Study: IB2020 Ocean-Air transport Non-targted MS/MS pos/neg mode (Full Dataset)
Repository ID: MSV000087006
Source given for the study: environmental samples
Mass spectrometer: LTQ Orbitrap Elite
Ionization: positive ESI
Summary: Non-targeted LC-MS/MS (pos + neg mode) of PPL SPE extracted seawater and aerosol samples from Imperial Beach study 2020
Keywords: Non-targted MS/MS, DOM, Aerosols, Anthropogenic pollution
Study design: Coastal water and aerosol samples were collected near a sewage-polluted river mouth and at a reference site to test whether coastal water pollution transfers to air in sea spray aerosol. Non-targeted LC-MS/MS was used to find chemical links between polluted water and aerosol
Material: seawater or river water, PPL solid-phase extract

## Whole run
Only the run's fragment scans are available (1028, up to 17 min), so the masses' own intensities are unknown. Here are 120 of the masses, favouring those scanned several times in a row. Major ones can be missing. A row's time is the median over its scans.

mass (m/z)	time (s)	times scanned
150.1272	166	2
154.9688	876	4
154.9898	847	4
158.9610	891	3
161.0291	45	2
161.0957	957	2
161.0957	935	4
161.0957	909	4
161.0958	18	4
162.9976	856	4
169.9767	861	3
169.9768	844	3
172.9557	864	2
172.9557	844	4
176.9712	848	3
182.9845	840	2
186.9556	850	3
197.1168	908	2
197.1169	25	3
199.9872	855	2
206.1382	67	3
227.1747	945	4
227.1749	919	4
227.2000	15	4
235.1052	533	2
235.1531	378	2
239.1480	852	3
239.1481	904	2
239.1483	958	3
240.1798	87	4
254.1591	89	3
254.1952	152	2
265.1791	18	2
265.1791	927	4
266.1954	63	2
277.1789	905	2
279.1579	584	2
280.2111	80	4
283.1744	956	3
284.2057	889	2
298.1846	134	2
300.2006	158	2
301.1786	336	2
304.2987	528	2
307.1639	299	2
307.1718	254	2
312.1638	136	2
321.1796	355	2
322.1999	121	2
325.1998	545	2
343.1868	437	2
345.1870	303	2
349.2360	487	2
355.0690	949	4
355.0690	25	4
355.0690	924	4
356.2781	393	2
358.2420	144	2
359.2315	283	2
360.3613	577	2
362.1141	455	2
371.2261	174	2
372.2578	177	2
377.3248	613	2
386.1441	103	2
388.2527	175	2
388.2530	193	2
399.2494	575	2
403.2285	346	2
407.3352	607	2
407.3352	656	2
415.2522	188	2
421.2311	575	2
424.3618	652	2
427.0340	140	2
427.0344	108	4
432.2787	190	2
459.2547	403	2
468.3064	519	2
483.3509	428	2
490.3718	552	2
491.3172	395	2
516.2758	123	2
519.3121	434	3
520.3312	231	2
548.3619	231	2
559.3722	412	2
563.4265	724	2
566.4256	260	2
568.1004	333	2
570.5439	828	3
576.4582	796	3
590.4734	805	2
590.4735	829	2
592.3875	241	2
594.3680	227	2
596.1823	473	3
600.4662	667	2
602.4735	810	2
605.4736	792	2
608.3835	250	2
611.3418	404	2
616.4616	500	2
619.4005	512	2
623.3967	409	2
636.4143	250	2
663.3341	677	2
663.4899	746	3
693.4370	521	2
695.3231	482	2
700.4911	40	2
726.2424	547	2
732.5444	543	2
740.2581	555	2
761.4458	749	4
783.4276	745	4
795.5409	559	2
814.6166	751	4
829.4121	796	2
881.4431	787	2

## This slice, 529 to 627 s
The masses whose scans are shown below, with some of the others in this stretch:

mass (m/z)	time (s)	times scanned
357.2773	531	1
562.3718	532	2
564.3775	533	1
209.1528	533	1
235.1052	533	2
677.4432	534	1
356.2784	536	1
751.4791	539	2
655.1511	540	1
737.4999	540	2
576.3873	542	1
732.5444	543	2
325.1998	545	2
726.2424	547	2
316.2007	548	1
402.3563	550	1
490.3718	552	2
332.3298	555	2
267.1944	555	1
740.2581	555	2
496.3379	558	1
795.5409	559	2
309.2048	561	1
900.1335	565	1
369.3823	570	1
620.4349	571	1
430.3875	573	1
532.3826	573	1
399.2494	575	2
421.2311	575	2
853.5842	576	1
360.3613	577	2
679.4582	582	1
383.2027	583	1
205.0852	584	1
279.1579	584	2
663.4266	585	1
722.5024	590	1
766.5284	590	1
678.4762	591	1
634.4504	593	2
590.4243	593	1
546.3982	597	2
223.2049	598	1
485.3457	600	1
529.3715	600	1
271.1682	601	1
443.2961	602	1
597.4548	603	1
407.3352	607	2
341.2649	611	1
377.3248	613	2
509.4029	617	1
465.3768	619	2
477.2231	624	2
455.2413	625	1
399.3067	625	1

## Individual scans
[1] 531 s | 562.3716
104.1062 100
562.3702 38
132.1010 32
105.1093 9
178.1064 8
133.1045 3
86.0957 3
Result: Tentatively LDGCC 22:6, CCC=CCC=CCC=CCC=CCC=CCC=CCCC(=O)OCC(O)COC(OCC[N+](C)(C)C)C(=O)[O-] or a related isomer (C32H51NO7, [M+H]+). Confidence 0.65.
Peak assignments:
- 562.3702 = C32H52NO7+ precursor
- 178.1064 = C7H16NO4+
- 132.1010 = C6H14NO2+
- 104.1062 = C5H14NO+

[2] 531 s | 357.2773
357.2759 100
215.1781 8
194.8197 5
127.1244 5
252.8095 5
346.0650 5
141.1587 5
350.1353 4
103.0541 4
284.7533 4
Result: Ion formula probably C24H37O2+.

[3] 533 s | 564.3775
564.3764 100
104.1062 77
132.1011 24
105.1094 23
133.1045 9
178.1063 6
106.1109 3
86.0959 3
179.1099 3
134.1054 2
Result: Fragments with one fitting formula: 132.1011 C6H14NO2+, 104.1062 C5H14NO+. Ranked ion formulas (unconfirmed): C34H50N3O4+ 0.18.

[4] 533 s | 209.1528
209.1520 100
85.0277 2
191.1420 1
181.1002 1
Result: C13H21O2+; most likely C13H20O2 as [M+H]+. No structure assigned. Confidence 0.74.
Chance of each structure for C13H20O2 [M+H]+:
- 1-(2,6,6-trimethylcyclohex-3-en-1-yl)butane-1,3-dione, CC(=O)CC(=O)C1C(C)C=CCC1(C)C, p=0.14
- 1-(2,6,6-trimethylcyclohex-2-en-1-yl)butane-1,3-dione, CC(=O)CC(=O)C1C(C)=CCCC1(C)C, p=0.06
- 1-(2,4,4-trimethylcyclohex-2-en-1-yl)butane-1,3-dione, CC(=O)CC(=O)C1CCC(C)(C)C=C1C, p=0.05
- other, p=0.75
Peak assignments:
- 209.1520 = C13H21O2+ precursor
- 191.1420 = C13H19O+ loss of H2O
- 85.0277 = C4H5O2+

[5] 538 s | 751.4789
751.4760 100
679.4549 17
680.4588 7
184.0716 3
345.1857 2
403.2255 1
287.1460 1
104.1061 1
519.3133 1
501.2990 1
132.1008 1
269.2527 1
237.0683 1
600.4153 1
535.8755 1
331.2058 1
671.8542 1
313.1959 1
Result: The ion is C44H68N2O6P+. This scan alone may not settle the call. Confidence 0.92.
Peak assignments:
- 751.4760 = C44H68N2O6P+ precursor
- 679.4549 = C41H64N2O4P+ loss of C3H4O2
- 184.0716 = C5H15NO4P+
- 132.1008 = C6H14NO2+
- 104.1061 = C5H14NO+

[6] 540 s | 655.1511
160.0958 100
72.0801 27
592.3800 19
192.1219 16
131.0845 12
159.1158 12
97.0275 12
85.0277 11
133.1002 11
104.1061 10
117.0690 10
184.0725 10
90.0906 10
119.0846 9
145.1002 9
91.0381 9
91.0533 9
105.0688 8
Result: Fragments with one fitting formula: 160.0958 C7H14NO3+, 159.1158 C12H15+, 145.1002 C11H13+, 133.1002 C10H13+, 131.0845 C10H11+, 119.0846 C9H11+, 117.0690 C9H9+, 105.0688 C8H9+, 104.1061 C5H14NO+, 97.0275 C5H5O2+, 91.0533 C7H7+, 91.0381 C3H7O3+, 90.0906 C4H12NO+, 85.0277 C4H5O2+, 72.0801 C4H10N+.

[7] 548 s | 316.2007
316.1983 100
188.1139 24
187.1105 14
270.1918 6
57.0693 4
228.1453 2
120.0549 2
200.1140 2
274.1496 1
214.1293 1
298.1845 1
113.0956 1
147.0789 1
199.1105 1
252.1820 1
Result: Fragments with one fitting formula: 120.0549 C6H6N3+, 57.0693 C4H9+.

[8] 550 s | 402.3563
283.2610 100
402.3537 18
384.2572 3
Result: The ion is C23H48NO4+. Confidence 0.92.
Peak assignments:
- 402.3537 = C23H48NO4+ precursor
- 283.2610 = C18H35O2+

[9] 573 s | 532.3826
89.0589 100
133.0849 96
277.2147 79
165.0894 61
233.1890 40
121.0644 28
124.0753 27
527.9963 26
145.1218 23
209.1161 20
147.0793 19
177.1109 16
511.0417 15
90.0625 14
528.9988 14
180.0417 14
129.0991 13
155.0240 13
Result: The ion is C28H54NO8+. Confidence 1.00. Likely class: Benzene and substituted derivatives.
Peak assignments:
- 277.2147 = C18H29O2+
- 233.1890 = C16H25O+
- 209.1161 = C12H17O3+
- 165.0894 = C10H13O2+
- 147.0793 = C10H11O+
- 145.1218 = C8H17O2+
- 121.0644 = C8H9O+

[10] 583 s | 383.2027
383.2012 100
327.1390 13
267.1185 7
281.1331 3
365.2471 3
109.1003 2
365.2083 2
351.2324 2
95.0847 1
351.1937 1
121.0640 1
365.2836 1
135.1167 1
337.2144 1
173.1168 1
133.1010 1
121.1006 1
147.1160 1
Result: [M+Na]+ of C18H32O7; best candidate, uncertain: Tributyl citrate, CCCCOC(=O)CC(O)(CC(=O)OCCCC)C(=O)OCCCC. Confidence 0.69. Likely class: Carboxylic acids and derivatives.
Chance of each structure for C18H32O7 [M+Na]+:
- Tributyl citrate, CCCCOC(=O)CC(O)(CC(=O)OCCCC)C(=O)OCCCC, p=0.69
- tris(2-methylpropyl) 2-hydroxypropane-1,2,3-tricarboxylate, CC(C)COC(=O)CC(O)(CC(=O)OCC(C)C)C(=O)OCC(C)C, p=0.10
- dibutyl 2-(1-butylperoxyethenyl)-2-hydroxybutanedioate, C=C(OOCCCC)C(O)(CC(=O)OCCCC)C(=O)OCCCC, p=0.05
- other, p=0.16
Peak assignments:
- 383.2012 = C18H32NaO7+ precursor
- 327.1390 = C14H24NaO7+ loss of C4H8
- 281.1331 = C13H22NaO5+
- 267.1185 = C12H20NaO5+
- 173.1168 = C9H17O3+
- 147.1160 = C11H15+
- 135.1167 = C10H15+
- 133.1010 = C10H13+
- 121.1006 = C9H13+
- 121.0640 = C8H9O+
- 109.1003 = C8H13+
- 95.0847 = C7H11+

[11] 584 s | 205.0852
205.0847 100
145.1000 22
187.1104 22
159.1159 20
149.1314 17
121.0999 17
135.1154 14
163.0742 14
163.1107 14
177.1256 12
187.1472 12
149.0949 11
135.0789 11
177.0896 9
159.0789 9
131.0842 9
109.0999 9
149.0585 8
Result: The ion is C12H13O3+.

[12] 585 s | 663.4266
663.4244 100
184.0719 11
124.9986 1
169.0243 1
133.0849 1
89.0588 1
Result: Fragments with one fitting formula: 133.0849 C6H13O3+, 89.0588 C4H9O2+. Ranked ion formulas (unconfirmed): C32H64NaO12+ 0.17.

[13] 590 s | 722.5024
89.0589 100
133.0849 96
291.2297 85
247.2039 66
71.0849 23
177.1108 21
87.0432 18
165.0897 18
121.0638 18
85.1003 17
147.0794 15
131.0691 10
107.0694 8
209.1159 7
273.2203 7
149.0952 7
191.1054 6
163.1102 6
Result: Tentatively CCCCCCCCCc1ccc(OCCOCCOCCOCCOCCOCCOCCOCCOCCOCCOCCO)cc1 or a related isomer (C37H68O12, [M+NH4]+). Confidence 0.53. Likely class: Phenol ethers.
Chance of each structure for C37H68O12 [M+NH4]+:
- CCCCCCCCCc1ccc(OCCOCCOCCOCCOCCOCCOCCOCCOCCOCCOCCO)cc1, p=0.37
- CCCCCCC(C)(C)c1ccc(OCCOCCOCCOCCOCCOCCOCCOCCOCCOCCOCCO)cc1, p=0.11
- CCC(C)CCC(CC)c1ccc(OCCOCCOCCOCCOCCOCCOCCOCCOCCOCCOCCO)cc1, p=0.06
- other, p=0.46
Peak assignments:
- 291.2297 = C19H31O2+
- 247.2039 = C17H27O+
- 209.1159 = C12H17O3+
- 191.1054 = C12H15O2+
- 177.1108 = C8H17O4+
- 165.0897 = C10H13O2+
- 163.1102 = C11H15O+
- 149.0952 = C10H13O+
- 147.0794 = C10H11O+
- 133.0849 = C6H13O3+
- 131.0691 = C6H11O3+
- 121.0638 = C8H9O+
- 107.0694 = C4H11O3+
- 89.0589 = C4H9O2+
- 87.0432 = C4H7O2+
- 85.1003 = C6H13+
- 71.0849 = C5H11+

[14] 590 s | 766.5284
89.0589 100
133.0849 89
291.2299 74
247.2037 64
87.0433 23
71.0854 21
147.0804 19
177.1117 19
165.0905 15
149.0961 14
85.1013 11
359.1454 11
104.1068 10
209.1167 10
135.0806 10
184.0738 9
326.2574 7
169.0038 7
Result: Tentatively CCCCCCCCCc1ccc(OCCOCCOCCOCCOCCOCCOCCOCCOCCOCCOCCOCCO)cc1 or a related isomer (C39H72O13, [M+NH4]+). Confidence 0.52.
Chance of each structure for C39H72O13 [M+NH4]+:
- CCCCCCCCCc1ccc(OCCOCCOCCOCCOCCOCCOCCOCCOCCOCCOCCOCCO)cc1, p=0.33
- CCCCCCC(C)(C)c1ccc(OCCOCCOCCOCCOCCOCCOCCOCCOCCOCCOCCOCCO)cc1, p=0.04
- other, p=0.63
Peak assignments:
- 359.1454 = C20H23O6+
- 291.2299 = C19H31O2+
- 247.2037 = C17H27O+
- 177.1117 = C8H17O4+
- 165.0905 = C10H13O2+
- 133.0849 = C6H13O3+
- 89.0589 = C4H9O2+
- 87.0433 = C4H7O2+
- 85.1013 = C6H13+
- 71.0854 = C5H11+

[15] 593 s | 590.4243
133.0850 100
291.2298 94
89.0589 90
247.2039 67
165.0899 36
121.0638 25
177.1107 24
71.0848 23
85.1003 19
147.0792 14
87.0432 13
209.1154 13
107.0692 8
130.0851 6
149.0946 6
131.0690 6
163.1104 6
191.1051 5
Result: The ion is C31H60NO9+. Confidence 1.00. Likely class: Phenol ethers.
Peak assignments:
- 291.2298 = C19H31O2+
- 247.2039 = C17H27O+
- 209.1154 = C12H17O3+
- 191.1051 = C12H15O2+
- 165.0899 = C10H13O2+
- 163.1104 = C11H15O+
- 149.0946 = C10H13O+
- 147.0792 = C10H11O+
- 131.0690 = C6H11O3+
- 121.0638 = C8H9O+
- 107.0692 = C4H11O3+
- 87.0432 = C4H7O2+
- 85.1003 = C6H13+
- 71.0848 = C5H11+

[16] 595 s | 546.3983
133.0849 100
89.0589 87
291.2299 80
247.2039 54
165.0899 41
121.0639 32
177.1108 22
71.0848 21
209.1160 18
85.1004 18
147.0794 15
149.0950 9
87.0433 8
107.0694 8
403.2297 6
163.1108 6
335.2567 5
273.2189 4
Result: Tentatively CCCCCCCCCc1ccc(OCCOCCOCCOCCOCCOCCOCCO)cc1 or a related isomer (C29H52O8, [M+NH4]+). Confidence 0.52. Likely class: Benzene and substituted derivatives.
Chance of each structure for C29H52O8 [M+NH4]+:
- CCCCCCCCCc1ccc(OCCOCCOCCOCCOCCOCCOCCO)cc1, p=0.22
- CCCCCCC(C)(C)c1ccc(OCCOCCOCCOCCOCCOCCOCCO)cc1, p=0.18
- other, p=0.60
Peak assignments:
- 403.2297 = C20H35O8+
- 291.2299 = C19H31O2+
- 273.2189 = C19H29O+
- 247.2039 = C17H27O+
- 209.1160 = C12H17O3+
- 165.0899 = C10H13O2+
- 163.1108 = C11H15O+
- 149.0950 = C10H13O+
- 147.0794 = C10H11O+
- 121.0639 = C8H9O+
- 107.0694 = C4H11O3+
- 87.0433 = C4H7O2+
- 85.1004 = C6H13+
- 71.0848 = C5H11+

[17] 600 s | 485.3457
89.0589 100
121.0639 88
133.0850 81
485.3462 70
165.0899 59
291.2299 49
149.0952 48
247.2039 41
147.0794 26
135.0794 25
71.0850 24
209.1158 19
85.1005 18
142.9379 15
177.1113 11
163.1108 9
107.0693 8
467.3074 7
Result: Tentatively CCCCCCCCCc1ccc(OCCOCCOCCOCCOCCOCCO)cc1 or a related isomer (C27H48O7, [M+H]+). Confidence 0.52. Likely class: Phenol ethers.
Chance of each structure for C27H48O7 [M+H]+:
- CCCCCCCCCc1ccc(OCCOCCOCCOCCOCCOCCO)cc1, p=0.32
- CCCCCCC(C)(C)c1ccc(OCCOCCOCCOCCOCCOCCO)cc1, p=0.12
- CCC(C)CCC(CC)c1ccc(OCCOCCOCCOCCOCCOCCO)cc1, p=0.04
- other, p=0.52
Peak assignments:
- 485.3462 = C27H49O7+ precursor
- 291.2299 = C19H31O2+
- 247.2039 = C17H27O+
- 209.1158 = C12H17O3+
- 165.0899 = C10H13O2+
- 163.1108 = C11H15O+
- 149.0952 = C10H13O+
- 147.0794 = C10H11O+
- 135.0794 = C9H11O+
- 121.0639 = C8H9O+
- 107.0693 = C4H11O3+
- 85.1005 = C6H13+
- 71.0850 = C5H11+

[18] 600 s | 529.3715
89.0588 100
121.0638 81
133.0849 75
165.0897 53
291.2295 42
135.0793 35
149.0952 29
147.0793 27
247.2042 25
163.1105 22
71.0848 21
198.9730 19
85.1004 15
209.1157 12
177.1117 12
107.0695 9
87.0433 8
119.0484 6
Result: Tentatively CCCCCCCCCc1ccc(OCCOCCOCCOCCOCCOCCOCCO)cc1 or a related isomer (C29H52O8, [M+H]+). Confidence 0.52. Likely class: Phenol ethers.
Chance of each structure for C29H52O8 [M+H]+:
- CCCCCCCCCc1ccc(OCCOCCOCCOCCOCCOCCOCCO)cc1, p=0.43
- CCCCCCC(C)(C)c1ccc(OCCOCCOCCOCCOCCOCCOCCO)cc1, p=0.05
- CCCCCCCCCc1ccccc1OCCOCCOCCOCCOCCOCCOCCO, p=0.03
- other, p=0.49
Peak assignments:
- 291.2295 = C19H31O2+
- 247.2042 = C17H27O+
- 209.1157 = C12H17O3+
- 165.0897 = C10H13O2+
- 163.1105 = C11H15O+
- 149.0952 = C10H13O+
- 147.0793 = C10H11O+
- 135.0793 = C9H11O+
- 121.0638 = C8H9O+
- 119.0484 = C8H7O+
- 107.0695 = C4H11O3+
- 87.0433 = C4H7O2+
- 85.1004 = C6H13+
- 71.0848 = C5H11+

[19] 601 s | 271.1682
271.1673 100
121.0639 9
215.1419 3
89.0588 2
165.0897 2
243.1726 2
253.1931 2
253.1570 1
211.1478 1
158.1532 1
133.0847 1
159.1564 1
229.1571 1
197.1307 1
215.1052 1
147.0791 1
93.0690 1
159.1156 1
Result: The ion is C18H23O2+. Confidence 0.98.
Peak assignments:
- 271.1673 = C18H23O2+ precursor
- 253.1570 = C18H21O+ loss of H2O
- 243.1726 = C17H23O+ loss of CO
- 229.1571 = C16H21O+ loss of C2H2O
- 215.1419 = C15H19O+ loss of C3H4O
- 215.1052 = C14H15O2+ loss of C4H8
- 197.1307 = C15H17+ loss of C3H6O2
- 165.0897 = C10H13O2+
- 159.1156 = C12H15+
- 147.0791 = C10H11O+
- 121.0639 = C8H9O+
- 93.0690 = C7H9+

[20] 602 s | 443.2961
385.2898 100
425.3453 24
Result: C22H44NaO7+; most likely C22H44O7 as [M+Na]+. No structure assigned. This scan alone may not settle the call. Confidence 0.75.
Chance of each structure for C22H44O7 [M+Na]+:
- 3,6,9,12,15-Pentaoxaheptacosanoicacid, CCCCCCCCCCCCOCCOCCOCCOCCOCC(=O)O, p=0.37
- other, p=0.63
Peak assignments:
- 385.2898 = C20H42NaO5+ loss of C2H2O2

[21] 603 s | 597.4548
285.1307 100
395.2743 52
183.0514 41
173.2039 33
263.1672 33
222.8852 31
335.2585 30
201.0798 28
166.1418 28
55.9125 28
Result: Ion formula probably C31H65O10+. This scan alone may not settle the call.

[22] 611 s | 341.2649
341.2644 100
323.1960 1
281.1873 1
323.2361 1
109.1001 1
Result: The ion is C18H38NaO4+. This ion alone may not settle the call.

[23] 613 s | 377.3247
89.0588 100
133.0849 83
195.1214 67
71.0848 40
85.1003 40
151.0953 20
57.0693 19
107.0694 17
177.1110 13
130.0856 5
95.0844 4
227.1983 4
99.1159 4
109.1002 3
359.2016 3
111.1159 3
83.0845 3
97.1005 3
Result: Tentatively 2-[2-[2-(2-tridecoxyethoxy)ethoxy]ethoxy]ethanol, CCCCCCCCCCCCCOCCOCCOCCOCCO or a related isomer (C21H44O5, [M+H]+). Confidence 0.57. Likely class: Organooxygen compounds.
Peak assignments:
- 195.1214 = C8H19O5+
- 151.0953 = C6H15O4+
- 107.0694 = C4H11O3+
- 95.0844 = C7H11+
- 85.1003 = C6H13+
- 71.0848 = C5H11+
- 57.0693 = C4H9+

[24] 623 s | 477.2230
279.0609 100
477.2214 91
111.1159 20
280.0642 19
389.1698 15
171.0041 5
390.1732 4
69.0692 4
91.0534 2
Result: Tentatively CC(C)C(=O)OCC(C)(C)C(OC(=O)c1ccccc1C(=O)OCc1ccccc1)C(C)C or a related isomer (C27H34O6, [M+Na]+). Confidence 0.56. Likely class: Benzene and substituted derivatives.
Peak assignments:
- 477.2214 = C27H34NaO6+ precursor
- 389.1698 = C23H26NaO4+ loss of C4H8O2
- 279.0609 = C15H12NaO4+
- 111.1159 = C8H15+

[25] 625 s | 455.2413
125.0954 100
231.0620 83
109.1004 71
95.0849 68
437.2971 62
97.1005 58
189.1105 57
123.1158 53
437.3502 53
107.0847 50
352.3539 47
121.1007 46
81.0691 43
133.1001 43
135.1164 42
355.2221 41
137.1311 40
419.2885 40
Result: Elutes with scan 24, and together they fit one molecule, C27H34O6, as [M+Na]+ there and [M+H]+ here. The ion is then C27H35O6+.
Peak assignments:
- 189.1105 = C9H17O4+
- 137.1311 = C10H17+
- 135.1164 = C10H15+
- 133.1001 = C10H13+
- 125.0954 = C8H13O+
- 123.1158 = C9H15+
- 121.1007 = C9H13+
- 109.1004 = C8H13+
- 107.0847 = C8H11+
- 97.1005 = C7H13+
- 95.0849 = C7H11+
- 81.0691 = C6H9+

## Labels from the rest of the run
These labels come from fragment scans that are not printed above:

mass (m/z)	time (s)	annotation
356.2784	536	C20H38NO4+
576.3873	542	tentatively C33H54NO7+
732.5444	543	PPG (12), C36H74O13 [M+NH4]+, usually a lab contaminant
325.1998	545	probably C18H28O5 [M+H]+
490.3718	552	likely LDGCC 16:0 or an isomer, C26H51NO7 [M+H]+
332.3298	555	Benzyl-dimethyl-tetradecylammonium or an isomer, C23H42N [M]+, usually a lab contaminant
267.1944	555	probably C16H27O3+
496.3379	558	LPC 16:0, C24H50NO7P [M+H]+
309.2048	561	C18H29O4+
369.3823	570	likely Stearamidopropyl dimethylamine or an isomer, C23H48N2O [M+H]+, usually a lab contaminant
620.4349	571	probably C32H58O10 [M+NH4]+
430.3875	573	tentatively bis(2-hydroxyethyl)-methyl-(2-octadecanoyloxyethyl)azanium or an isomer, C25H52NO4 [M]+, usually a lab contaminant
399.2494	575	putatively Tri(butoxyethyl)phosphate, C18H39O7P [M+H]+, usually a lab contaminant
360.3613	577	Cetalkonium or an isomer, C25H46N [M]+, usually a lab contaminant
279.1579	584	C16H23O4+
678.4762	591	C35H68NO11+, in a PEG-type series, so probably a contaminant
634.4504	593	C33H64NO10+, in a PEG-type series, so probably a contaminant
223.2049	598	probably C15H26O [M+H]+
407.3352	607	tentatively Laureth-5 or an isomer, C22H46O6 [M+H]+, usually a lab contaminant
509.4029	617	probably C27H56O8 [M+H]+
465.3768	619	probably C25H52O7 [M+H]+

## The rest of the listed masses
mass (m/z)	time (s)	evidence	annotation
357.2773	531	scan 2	tentatively C24H37O2+
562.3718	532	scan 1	tentatively LDGCC 22:6 or an isomer, C32H51NO7 [M+H]+
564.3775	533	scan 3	no label
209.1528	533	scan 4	probably C13H20O2 [M+H]+
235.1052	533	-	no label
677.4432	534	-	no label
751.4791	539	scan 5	probably C44H68N2O6P+
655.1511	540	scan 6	no label
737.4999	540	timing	probably [M+Na]+ of the molecule that gives 732.5444 (PPG (12)), usually a lab contaminant
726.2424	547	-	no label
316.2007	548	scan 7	no label
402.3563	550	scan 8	C23H48NO4+
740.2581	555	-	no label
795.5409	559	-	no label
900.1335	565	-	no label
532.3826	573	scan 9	C28H54NO8+
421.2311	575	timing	probably [M+Na]+ of the molecule that gives 399.2494 (putatively Tri(butoxyethyl)phosphate), usually a lab contaminant
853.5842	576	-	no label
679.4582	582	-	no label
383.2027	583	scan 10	tentatively Tributyl citrate, C18H32O7 [M+Na]+, usually a lab contaminant
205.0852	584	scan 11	probably C12H13O3+
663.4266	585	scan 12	no label
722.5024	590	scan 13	tentatively CCCCCCCCCc1ccc(OCCOCCOCCOCCOCCOCCOCCOCCOCCOCCOCCO)cc1 or an isomer, C37H68O12 [M+NH4]+, usually a lab contaminant
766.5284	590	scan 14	tentatively CCCCCCCCCc1ccc(OCCOCCOCCOCCOCCOCCOCCOCCOCCOCCOCCOCCO)cc1 or an isomer, C39H72O13 [M+NH4]+, usually a lab contaminant
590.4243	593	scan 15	C31H60NO9+, in a PEG-type series, so probably a contaminant
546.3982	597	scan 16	tentatively CCCCCCCCCc1ccc(OCCOCCOCCOCCOCCOCCOCCO)cc1 or an isomer, C29H52O8 [M+NH4]+, usually a lab contaminant
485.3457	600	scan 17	tentatively CCCCCCCCCc1ccc(OCCOCCOCCOCCOCCOCCO)cc1 or an isomer, C27H48O7 [M+H]+, usually a lab contaminant
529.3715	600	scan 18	tentatively CCCCCCCCCc1ccc(OCCOCCOCCOCCOCCOCCOCCO)cc1 or an isomer, C29H52O8 [M+H]+, usually a lab contaminant
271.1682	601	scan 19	C18H23O2+
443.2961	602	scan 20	probably C22H44O7 [M+Na]+
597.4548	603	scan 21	tentatively C31H65O10+
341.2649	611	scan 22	probably C18H38NaO4+
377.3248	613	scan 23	tentatively 2-[2-[2-(2-tridecoxyethoxy)ethoxy]ethoxy]ethanol or an isomer, C21H44O5 [M+H]+, usually a lab contaminant
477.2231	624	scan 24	tentatively CC(C)C(=O)OCC(C)(C)C(OC(=O)c1ccccc1C(=O)OCc1ccccc1)C(C)C or an isomer, C27H34O6 [M+Na]+, usually a lab contaminant
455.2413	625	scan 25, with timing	probably [M+H]+ of the molecule that gives 477.2231 (C27H34O6), usually a lab contaminant
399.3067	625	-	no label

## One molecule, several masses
- At 543 s, 2 masses probably come from one molecule, PPG (12) (C36H74O13), usually a lab contaminant: 732.5444 [M+NH4]+ and 737.4999 [M+Na]+.
- At 575 s, 2 masses probably come from one molecule, putatively Tri(butoxyethyl)phosphate (C18H39O7P), usually a lab contaminant: 399.2494 [M+H]+ and 421.2311 [M+Na]+.
- At 624 s, 2 masses probably come from one molecule, tentatively CC(C)C(=O)OCC(C)(C)C(OC(=O)c1ccccc1C(=O)OCc1ccccc1)C(C)C or an isomer (C27H34O6), usually a lab contaminant: 477.2231 [M+Na]+ and 455.2413 [M+H]+.